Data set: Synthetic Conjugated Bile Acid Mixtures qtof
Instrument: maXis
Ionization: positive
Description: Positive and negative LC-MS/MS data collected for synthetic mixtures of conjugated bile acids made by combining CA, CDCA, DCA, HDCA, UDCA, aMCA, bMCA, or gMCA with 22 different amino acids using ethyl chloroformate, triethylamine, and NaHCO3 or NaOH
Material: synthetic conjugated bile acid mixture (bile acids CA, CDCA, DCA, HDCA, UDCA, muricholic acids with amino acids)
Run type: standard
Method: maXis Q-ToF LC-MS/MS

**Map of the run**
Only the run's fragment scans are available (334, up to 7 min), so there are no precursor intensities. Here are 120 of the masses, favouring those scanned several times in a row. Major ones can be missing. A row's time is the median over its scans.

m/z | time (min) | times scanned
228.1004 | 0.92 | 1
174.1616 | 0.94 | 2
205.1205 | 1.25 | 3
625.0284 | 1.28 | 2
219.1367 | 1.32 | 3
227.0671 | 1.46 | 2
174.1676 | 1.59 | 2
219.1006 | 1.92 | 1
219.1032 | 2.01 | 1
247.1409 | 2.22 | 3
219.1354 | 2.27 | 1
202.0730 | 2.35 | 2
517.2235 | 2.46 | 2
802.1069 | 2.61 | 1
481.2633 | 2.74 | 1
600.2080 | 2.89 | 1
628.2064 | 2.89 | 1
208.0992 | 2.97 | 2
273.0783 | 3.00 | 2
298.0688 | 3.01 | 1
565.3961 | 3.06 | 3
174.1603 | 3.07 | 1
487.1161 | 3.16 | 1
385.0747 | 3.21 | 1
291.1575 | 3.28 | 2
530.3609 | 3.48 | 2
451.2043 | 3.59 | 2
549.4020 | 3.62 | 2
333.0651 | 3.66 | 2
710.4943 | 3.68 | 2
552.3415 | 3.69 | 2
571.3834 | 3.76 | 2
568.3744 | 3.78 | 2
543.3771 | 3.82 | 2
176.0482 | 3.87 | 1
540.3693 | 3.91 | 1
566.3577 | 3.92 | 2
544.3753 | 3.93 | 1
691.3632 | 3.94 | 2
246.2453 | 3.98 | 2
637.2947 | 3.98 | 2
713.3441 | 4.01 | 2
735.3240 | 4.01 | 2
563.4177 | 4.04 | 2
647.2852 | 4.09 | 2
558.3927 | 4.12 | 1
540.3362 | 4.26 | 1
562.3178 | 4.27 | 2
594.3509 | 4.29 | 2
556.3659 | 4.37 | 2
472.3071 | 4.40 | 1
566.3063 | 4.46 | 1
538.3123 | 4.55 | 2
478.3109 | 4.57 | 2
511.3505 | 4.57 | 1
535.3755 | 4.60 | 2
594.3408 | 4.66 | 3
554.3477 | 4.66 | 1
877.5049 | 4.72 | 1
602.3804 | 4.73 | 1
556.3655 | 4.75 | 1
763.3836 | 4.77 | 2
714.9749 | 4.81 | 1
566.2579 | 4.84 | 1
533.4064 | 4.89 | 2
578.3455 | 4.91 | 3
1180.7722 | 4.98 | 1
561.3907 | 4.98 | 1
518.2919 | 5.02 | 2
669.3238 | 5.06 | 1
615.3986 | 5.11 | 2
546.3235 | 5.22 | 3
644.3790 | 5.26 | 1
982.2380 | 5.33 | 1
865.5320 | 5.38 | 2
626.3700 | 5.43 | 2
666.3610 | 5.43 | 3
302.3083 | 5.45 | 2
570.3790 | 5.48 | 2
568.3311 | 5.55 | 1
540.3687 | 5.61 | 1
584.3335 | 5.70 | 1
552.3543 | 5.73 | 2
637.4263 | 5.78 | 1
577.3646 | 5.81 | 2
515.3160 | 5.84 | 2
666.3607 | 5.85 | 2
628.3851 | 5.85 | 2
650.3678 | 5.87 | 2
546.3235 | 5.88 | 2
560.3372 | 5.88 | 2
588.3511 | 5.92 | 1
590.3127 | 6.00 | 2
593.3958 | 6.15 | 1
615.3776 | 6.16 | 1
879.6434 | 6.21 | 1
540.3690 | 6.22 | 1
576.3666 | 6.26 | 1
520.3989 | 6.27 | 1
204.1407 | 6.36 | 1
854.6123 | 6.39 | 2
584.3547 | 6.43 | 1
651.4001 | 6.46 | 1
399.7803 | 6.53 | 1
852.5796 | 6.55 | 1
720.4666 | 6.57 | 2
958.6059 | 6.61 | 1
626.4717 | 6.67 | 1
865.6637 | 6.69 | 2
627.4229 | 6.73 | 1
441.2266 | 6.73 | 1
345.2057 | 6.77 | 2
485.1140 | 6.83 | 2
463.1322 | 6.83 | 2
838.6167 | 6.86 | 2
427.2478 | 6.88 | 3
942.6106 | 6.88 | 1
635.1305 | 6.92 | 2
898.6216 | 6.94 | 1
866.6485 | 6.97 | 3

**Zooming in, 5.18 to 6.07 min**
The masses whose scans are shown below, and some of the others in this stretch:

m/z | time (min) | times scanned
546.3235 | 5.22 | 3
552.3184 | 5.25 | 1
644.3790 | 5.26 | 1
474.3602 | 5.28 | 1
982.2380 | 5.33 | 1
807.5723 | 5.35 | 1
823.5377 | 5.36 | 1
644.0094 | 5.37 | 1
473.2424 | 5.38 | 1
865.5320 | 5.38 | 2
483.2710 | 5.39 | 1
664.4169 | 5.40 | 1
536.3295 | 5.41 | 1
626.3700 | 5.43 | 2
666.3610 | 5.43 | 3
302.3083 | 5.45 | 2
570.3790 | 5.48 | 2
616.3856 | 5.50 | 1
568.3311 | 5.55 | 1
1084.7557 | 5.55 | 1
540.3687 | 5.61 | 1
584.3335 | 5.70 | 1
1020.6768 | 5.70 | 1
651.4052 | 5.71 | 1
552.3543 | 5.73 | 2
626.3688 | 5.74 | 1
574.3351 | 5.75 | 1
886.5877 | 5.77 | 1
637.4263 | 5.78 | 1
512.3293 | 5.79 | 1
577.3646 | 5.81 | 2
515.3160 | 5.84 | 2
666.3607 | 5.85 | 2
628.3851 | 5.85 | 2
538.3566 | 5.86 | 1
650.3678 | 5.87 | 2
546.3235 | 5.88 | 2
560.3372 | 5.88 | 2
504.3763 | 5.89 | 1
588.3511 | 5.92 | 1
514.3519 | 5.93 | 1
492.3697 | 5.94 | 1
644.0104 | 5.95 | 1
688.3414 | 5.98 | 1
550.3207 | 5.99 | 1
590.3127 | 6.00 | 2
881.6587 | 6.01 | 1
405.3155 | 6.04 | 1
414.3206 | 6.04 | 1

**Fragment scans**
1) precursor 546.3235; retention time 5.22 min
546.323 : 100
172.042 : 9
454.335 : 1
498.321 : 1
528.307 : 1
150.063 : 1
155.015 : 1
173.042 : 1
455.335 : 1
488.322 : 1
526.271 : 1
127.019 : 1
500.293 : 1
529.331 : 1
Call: Likely formula C29H49NO5S ([M+Na]+, ion C29H49NNaO5S+).

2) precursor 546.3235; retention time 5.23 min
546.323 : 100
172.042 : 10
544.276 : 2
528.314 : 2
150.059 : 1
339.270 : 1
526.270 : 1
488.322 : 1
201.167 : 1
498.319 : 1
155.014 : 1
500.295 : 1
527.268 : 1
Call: Likely formula C29H49NO5S ([M+Na]+, ion C29H49NNaO5S+).

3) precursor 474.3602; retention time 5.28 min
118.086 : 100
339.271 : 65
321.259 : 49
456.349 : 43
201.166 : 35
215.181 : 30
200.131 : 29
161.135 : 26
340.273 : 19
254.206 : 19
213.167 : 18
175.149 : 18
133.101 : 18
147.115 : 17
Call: Val-UDCA, C29H49NO5, [M+H-H2O]+, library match (level 2). SMILES C12CC(O)CCC1(C)C1CCC3(C)C(C(C)CCC(=O)NC(C(=O)O)C(C)C)CCC3C1C(O)C2 The isomer Val-HDCA (CC(C)C(NC(=O)CCC(C)C1CCC2C3CC(O)C4CC(O)CCC4(C)C3CCC12C)C(=O)O) fits about as well.
Peak assignments:
456.349 C29H46NO3+ (loss of H2O)
215.181 C16H23+
175.149 C13H19+
133.101 C10H13+
118.086 C5H12NO2+

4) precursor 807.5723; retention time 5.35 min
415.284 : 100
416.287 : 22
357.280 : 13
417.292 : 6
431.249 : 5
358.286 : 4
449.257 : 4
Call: Ion formula C48H80NaO8+; adduct and structure open. (p = 0.97). Likely class: Steroids and steroid derivatives.
Peak assignments:
449.257 C25H37O7+
415.284 C24H40NaO4+

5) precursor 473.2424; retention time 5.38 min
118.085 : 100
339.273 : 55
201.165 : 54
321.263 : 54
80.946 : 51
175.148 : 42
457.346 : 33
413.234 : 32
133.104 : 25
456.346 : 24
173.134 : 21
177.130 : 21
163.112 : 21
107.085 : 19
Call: Small ions: 173.134 C13H17+, 107.085 C8H11+.

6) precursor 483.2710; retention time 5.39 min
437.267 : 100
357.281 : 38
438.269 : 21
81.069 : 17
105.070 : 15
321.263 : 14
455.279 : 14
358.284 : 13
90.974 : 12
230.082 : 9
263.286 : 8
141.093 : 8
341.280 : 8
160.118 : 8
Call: Losses from the precursor: CO to 455.279, CH2O2 to 437.267. Small ions: 105.070 C8H9+.

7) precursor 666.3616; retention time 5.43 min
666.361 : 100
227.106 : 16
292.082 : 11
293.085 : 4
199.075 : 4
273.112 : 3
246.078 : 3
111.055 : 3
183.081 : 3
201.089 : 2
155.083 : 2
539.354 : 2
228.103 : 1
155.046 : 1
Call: Small ions: 155.046 C6H7N2O3+, 111.055 C5H7N2O+.

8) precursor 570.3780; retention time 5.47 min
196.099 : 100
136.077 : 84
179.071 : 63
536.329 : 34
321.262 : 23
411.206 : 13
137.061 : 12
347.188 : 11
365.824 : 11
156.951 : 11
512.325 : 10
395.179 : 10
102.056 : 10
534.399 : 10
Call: Ion formula C34H52NO6+; adduct and structure open. A better scan would help confirm this. Some main peaks are unassigned, so the spectrum may be mixed.

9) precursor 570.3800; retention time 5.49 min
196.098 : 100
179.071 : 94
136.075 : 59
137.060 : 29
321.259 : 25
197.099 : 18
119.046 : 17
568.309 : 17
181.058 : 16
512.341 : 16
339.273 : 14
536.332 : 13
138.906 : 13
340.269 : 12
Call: Likely formula C34H51NO6 ([M+H]+, ion C34H52NO6+). (p = 0.81). Likely class: Steroids and steroid derivatives.
Peak assignments:
512.341 C31H46NO5+ (loss of C3H6O)
321.259 C24H33+
196.098 C10H14NO3+
179.071 C10H11O3+
137.060 C8H9O2+
136.075 C8H10NO+
Ranked candidates for C34H51NO6 [M+H]+:
COC(=O)C(Cc1ccc(O)cc1)NC(=O)CCC(C)C1CCC2C3C(O)CC4CC(O)CCC4(C)C3CCC12C (in silico): 12%
COc1ccc(CC(NC(=O)CCC(C)C2CCC3C4C(O)CC5CC(O)CCC5(C)C4CCC23C)C(=O)O)cc1 (in silico): 5%
other: 83%

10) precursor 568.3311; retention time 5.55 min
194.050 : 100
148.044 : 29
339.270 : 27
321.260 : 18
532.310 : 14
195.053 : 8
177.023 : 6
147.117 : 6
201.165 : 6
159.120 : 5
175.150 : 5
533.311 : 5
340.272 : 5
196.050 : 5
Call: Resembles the [M+H]+ spectrum of Met-CDCA (CSCCC(NC(=O)CCC(C)C1CCC2C3C(O)CC4CC(O)CCC4(C)C3CCC12C)C(=O)O, m/z 524.3404); the precursor differs by +CO2. That gives C30H49NO7S ([M+H]+). Suggests a carboxyl group added. The formula is firmer than the structure.
Peak assignments:
532.310 C30H46NO5S+ (loss of 2 H2O)
321.260 C24H33+
201.165 C15H21+
194.050 C6H12NO4S+
159.120 C9H19S+
148.044 C5H10NO2S+
147.117 C11H15+

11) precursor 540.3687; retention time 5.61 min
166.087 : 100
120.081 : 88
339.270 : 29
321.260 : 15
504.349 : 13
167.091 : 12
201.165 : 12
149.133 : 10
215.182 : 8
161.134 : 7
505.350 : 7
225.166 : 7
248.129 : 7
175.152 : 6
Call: [M+H]+ of C33H49NO5: Phe-DCA, CC(CCC(=O)NC(Cc1ccccc1)C(=O)O)C1CCC2C3CCC4CC(O)CCC4(C)C3CC(O)C12C, or an isomer much like it. (p = 0.96). Likely class: Steroids and steroid derivatives.
Peak assignments:
504.349 C33H46NO3+ (loss of 2 H2O)
321.260 C24H33+
248.129 C14H18NO3+
225.166 C17H21+
201.165 C15H21+
166.087 C9H12NO2+
161.134 C12H17+
149.133 C11H17+
120.081 C8H10N+
Ranked candidates for C33H49NO5 [M+H]+:
Phe-DCA, CC(CCC(=O)NC(Cc1ccccc1)C(=O)O)C1CCC2C3CCC4CC(O)CCC4(C)C3CC(O)C12C: 36%
Phenylalanine conjugated chenodeoxycholic acid, CC(CCC(=O)NC(Cc1ccccc1)C(=O)O)C1CCC2C3C(O)CC4CC(O)CCC4(C)C3CCC12C: 4%
other: 60%

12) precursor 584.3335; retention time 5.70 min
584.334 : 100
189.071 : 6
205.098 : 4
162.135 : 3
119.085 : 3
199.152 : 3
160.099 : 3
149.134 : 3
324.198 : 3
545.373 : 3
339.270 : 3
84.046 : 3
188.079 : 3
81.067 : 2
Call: Small ions: 149.134 C11H17+.

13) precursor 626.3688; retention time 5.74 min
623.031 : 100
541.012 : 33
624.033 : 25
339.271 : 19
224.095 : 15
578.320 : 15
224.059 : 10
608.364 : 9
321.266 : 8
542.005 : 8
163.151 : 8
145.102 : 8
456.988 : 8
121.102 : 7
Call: Small ions: 145.102 C11H13+, 121.102 C9H13+.

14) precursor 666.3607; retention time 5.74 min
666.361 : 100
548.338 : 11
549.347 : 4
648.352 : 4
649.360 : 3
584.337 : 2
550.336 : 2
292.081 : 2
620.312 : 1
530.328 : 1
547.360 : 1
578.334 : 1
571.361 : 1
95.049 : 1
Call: Ranked ion formulas (unconfirmed): C33H52N3O11+, score 0.36. Losses from the precursor: H2O to 648.352.

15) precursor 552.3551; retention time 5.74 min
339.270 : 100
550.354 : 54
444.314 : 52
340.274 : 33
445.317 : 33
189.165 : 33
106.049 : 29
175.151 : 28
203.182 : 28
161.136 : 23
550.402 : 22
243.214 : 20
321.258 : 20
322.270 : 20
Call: No confident match or formula.

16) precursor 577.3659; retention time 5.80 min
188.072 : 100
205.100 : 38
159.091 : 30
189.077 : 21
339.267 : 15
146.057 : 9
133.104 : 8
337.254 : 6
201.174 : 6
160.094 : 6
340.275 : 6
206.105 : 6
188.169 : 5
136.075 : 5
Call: Ion formula C35H49N2O5+; adduct and structure open. (p = 0.96).
Peak assignments:
337.254 C24H33O+
188.072 C11H10NO2+

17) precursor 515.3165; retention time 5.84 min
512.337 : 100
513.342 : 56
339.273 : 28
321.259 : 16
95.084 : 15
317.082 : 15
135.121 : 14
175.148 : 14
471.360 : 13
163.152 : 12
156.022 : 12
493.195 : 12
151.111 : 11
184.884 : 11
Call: Not annotated.

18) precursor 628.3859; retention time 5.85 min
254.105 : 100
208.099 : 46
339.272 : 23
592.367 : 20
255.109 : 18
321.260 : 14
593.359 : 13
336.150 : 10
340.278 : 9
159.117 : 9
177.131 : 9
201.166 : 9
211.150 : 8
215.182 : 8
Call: Losses from the precursor: 2 H2O to 592.367. Small ions: 159.117 C12H15+.

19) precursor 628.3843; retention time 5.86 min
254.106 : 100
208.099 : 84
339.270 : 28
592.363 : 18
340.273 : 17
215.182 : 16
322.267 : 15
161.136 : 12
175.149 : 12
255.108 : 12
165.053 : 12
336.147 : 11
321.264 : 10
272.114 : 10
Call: Losses from the precursor: 2 H2O to 592.363.

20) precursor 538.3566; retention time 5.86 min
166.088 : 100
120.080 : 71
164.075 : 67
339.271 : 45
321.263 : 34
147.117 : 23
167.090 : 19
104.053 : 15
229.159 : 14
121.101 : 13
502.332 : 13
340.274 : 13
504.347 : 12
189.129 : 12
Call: Tentative composition C30H52NO5S+. (p = 0.80). Likely class: Steroids and steroid derivatives.
Peak assignments:
321.263 C21H37S+
229.159 C16H21O+
189.129 C13H17O+
166.088 C9H12NO2+
164.075 C6H14NO2S+
147.117 C11H15+
121.101 C9H13+
104.053 C4H10NS+
Ranked candidates for C30H51NO5S [M+H]+:
COC(=O)C(CCSC)NC(=O)CCC(C)C1CCC2C3C(O)CC4CC(O)CCC4(C)C3CCC12C: 35%
CSCCCC(NC(=O)CCC(C)C1CCC2C3CCC4CC(O)CCC4(C)C3CC(O)C12C)C(=O)O (in silico): 6%
other: 59%

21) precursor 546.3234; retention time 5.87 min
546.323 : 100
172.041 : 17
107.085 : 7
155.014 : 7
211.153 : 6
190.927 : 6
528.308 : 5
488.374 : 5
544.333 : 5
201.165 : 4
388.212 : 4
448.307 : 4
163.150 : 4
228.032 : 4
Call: Tentative composition C29H49NNaO5S+. (p = 0.88). Likely class: Steroids and steroid derivatives.
Peak assignments:
546.323 precursor
388.212 C20H31NNaO5+
228.032 C9H10NO4S+
211.153 C13H23S+
201.165 C15H21+

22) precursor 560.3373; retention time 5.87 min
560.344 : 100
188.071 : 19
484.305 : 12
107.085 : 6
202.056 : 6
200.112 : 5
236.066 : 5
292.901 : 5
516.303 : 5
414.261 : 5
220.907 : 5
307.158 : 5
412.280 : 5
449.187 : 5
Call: Tentative composition C30H51NNaO5S+. Another ion of the same compound would help confirm this.

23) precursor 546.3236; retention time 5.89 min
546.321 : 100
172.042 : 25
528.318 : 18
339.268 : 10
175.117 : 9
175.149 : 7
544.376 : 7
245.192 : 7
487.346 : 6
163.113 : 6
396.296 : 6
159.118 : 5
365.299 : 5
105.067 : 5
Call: Small ions: 163.113 C11H15O+, 159.118 C12H15+.

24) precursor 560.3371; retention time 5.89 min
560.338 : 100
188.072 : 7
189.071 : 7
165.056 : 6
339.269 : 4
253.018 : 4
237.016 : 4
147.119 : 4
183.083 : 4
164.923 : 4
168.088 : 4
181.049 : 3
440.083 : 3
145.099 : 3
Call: Tentative composition C30H51NNaO5S+. Another ion of the same compound would help confirm this.

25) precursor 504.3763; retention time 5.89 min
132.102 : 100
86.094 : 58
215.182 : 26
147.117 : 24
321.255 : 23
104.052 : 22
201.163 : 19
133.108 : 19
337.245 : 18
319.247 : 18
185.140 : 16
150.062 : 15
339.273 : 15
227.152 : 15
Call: Small ions: 147.117 C11H15+.

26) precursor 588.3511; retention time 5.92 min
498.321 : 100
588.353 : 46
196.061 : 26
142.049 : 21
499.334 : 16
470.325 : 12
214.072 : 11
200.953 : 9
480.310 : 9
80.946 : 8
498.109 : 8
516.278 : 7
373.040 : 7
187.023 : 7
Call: Tentative composition C31H51NNaO8+. (p = 0.53).
Peak assignments:
588.353 precursor
499.334 C30H45NO5+•
498.321 C28H45NNaO5+ (loss of C3H6O3)
480.310 C28H43NNaO4+
470.325 C27H45NNaO4+
214.072 C9H12NO5+
196.061 C9H10NO4+
142.049 C4H9NNaO3+

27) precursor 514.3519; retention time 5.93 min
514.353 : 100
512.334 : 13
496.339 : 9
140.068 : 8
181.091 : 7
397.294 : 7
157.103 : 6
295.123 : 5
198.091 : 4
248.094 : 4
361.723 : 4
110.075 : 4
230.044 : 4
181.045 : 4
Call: Tentative composition C29H49NNaO5+. Another ion of the same compound would help confirm this.

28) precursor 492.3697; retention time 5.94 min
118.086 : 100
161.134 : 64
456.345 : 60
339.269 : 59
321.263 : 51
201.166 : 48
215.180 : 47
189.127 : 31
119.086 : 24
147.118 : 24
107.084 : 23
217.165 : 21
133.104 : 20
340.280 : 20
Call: [M+H]+ of C29H49NO5; a weak lead is Val-UDCA, CC(C)C(NC(=O)CCC(C)C1CCC2C3C(O)CC4CC(O)CCC4(C)C3CCC12C)C(=O)O or something close to it.

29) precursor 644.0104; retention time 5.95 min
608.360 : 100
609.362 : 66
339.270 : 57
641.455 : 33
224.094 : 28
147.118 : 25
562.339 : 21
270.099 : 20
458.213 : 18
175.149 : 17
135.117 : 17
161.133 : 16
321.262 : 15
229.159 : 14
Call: Small ions: 161.133 C12H17+, 147.118 C11H15+, 135.117 C10H15+.

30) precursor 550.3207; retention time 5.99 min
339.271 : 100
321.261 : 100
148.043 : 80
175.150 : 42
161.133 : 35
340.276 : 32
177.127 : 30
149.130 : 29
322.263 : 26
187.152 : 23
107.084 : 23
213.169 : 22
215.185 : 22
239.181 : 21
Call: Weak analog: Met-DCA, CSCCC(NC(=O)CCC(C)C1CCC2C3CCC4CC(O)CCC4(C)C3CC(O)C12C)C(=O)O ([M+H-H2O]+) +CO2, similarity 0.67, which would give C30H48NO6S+. Small ions: 161.133 C12H17+.

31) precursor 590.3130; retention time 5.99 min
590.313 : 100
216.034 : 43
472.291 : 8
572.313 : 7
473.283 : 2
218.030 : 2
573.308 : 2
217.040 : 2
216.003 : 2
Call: Likely formula C30H49NO7S ([M+Na]+, ion C30H49NNaO7S+). (p = 0.90). Likely class: Steroids and steroid derivatives. A better scan would help confirm this.
Peak assignments:
590.313 precursor
472.291 C28H42NO3S+
218.030 C7H8NO7+
216.034 C8H10NO4S+

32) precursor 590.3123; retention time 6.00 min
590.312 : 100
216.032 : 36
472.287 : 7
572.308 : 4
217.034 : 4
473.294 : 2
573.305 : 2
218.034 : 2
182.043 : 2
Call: Likely formula C30H49NO7S ([M+Na]+, ion C30H49NNaO7S+). (p = 0.96). Likely class: Steroids and steroid derivatives.
Peak assignments:
590.312 precursor
472.287 C26H43NNaO3S+
216.032 C6H11NNaO4S+
182.043 C6H9NNaO4+

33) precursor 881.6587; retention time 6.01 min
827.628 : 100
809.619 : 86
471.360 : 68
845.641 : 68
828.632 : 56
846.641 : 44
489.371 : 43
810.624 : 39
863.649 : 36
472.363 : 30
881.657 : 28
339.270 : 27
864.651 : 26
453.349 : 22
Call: Losses from the precursor: H2O to 863.649, 2 H2O to 845.641, 3 H2O to 827.628.

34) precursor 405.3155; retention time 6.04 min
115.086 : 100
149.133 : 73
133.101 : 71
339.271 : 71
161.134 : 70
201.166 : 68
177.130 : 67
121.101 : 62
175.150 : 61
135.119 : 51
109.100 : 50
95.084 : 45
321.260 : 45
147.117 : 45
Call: Small ions: 161.134 C12H17+, 149.133 C11H17+, 147.117 C11H15+, 133.101 C10H13+, 121.101 C9H13+.

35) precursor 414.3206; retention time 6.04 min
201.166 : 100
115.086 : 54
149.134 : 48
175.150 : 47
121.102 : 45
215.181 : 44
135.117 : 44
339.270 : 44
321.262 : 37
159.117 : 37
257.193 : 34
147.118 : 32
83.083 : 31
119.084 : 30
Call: Small ions: 159.117 C12H15+, 147.118 C11H15+, 135.117 C10H15+, 121.102 C9H13+.

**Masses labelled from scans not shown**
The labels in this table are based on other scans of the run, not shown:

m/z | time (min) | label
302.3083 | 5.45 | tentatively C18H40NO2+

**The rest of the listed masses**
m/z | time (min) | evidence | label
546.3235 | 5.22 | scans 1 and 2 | probably C29H49NO5S [M+Na]+
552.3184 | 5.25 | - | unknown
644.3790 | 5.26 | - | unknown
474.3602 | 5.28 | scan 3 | putatively Val-UDCA or an isomer, C29H49NO5 [M+H-H2O]+
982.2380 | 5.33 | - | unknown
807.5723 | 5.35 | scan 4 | C48H80NaO8+
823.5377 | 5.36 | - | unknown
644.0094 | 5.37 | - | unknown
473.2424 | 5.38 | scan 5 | unknown
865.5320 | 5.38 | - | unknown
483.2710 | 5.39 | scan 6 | unknown
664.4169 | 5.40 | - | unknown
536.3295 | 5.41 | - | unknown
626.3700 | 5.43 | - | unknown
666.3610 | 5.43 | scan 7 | unknown
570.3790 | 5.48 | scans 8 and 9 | probably C34H51NO6 [M+H]+
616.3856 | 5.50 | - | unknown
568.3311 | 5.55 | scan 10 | probably C30H49NO7S [M+H]+
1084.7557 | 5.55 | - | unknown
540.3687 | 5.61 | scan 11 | Phe-DCA or an isomer, C33H49NO5 [M+H]+
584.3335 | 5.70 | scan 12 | unknown
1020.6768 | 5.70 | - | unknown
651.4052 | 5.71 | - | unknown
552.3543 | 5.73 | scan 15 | unknown
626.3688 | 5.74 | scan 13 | unknown
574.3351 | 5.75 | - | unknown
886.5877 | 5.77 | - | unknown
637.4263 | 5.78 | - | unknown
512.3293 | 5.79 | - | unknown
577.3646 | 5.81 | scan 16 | C35H49N2O5+
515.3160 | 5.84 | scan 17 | unknown
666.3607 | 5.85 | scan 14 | unknown
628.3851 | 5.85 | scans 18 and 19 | unknown
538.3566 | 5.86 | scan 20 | tentatively C30H52NO5S+
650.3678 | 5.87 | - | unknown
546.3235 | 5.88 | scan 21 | tentatively C29H49NNaO5S+
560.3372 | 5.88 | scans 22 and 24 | tentatively C30H51NNaO5S+
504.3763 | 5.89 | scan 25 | unknown
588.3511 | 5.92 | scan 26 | tentatively C31H51NNaO8+
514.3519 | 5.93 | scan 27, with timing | probably [M+Na]+ of the molecule that gives 492.3697 (tentatively Val-UDCA or an isomer)
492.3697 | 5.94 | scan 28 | tentatively Val-UDCA or an isomer, C29H49NO5 [M+H]+
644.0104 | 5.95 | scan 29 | unknown
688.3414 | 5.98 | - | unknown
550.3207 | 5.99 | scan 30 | unknown
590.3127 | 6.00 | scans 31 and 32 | probably C30H49NO7S [M+Na]+
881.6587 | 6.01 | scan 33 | unknown
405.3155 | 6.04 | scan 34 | unknown
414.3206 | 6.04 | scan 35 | unknown

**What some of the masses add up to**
- At 5.94 min, 2 masses probably come from one molecule, tentatively Val-UDCA or an isomer (C29H49NO5): 492.3697 [M+H]+ and 514.3519 [M+Na]+.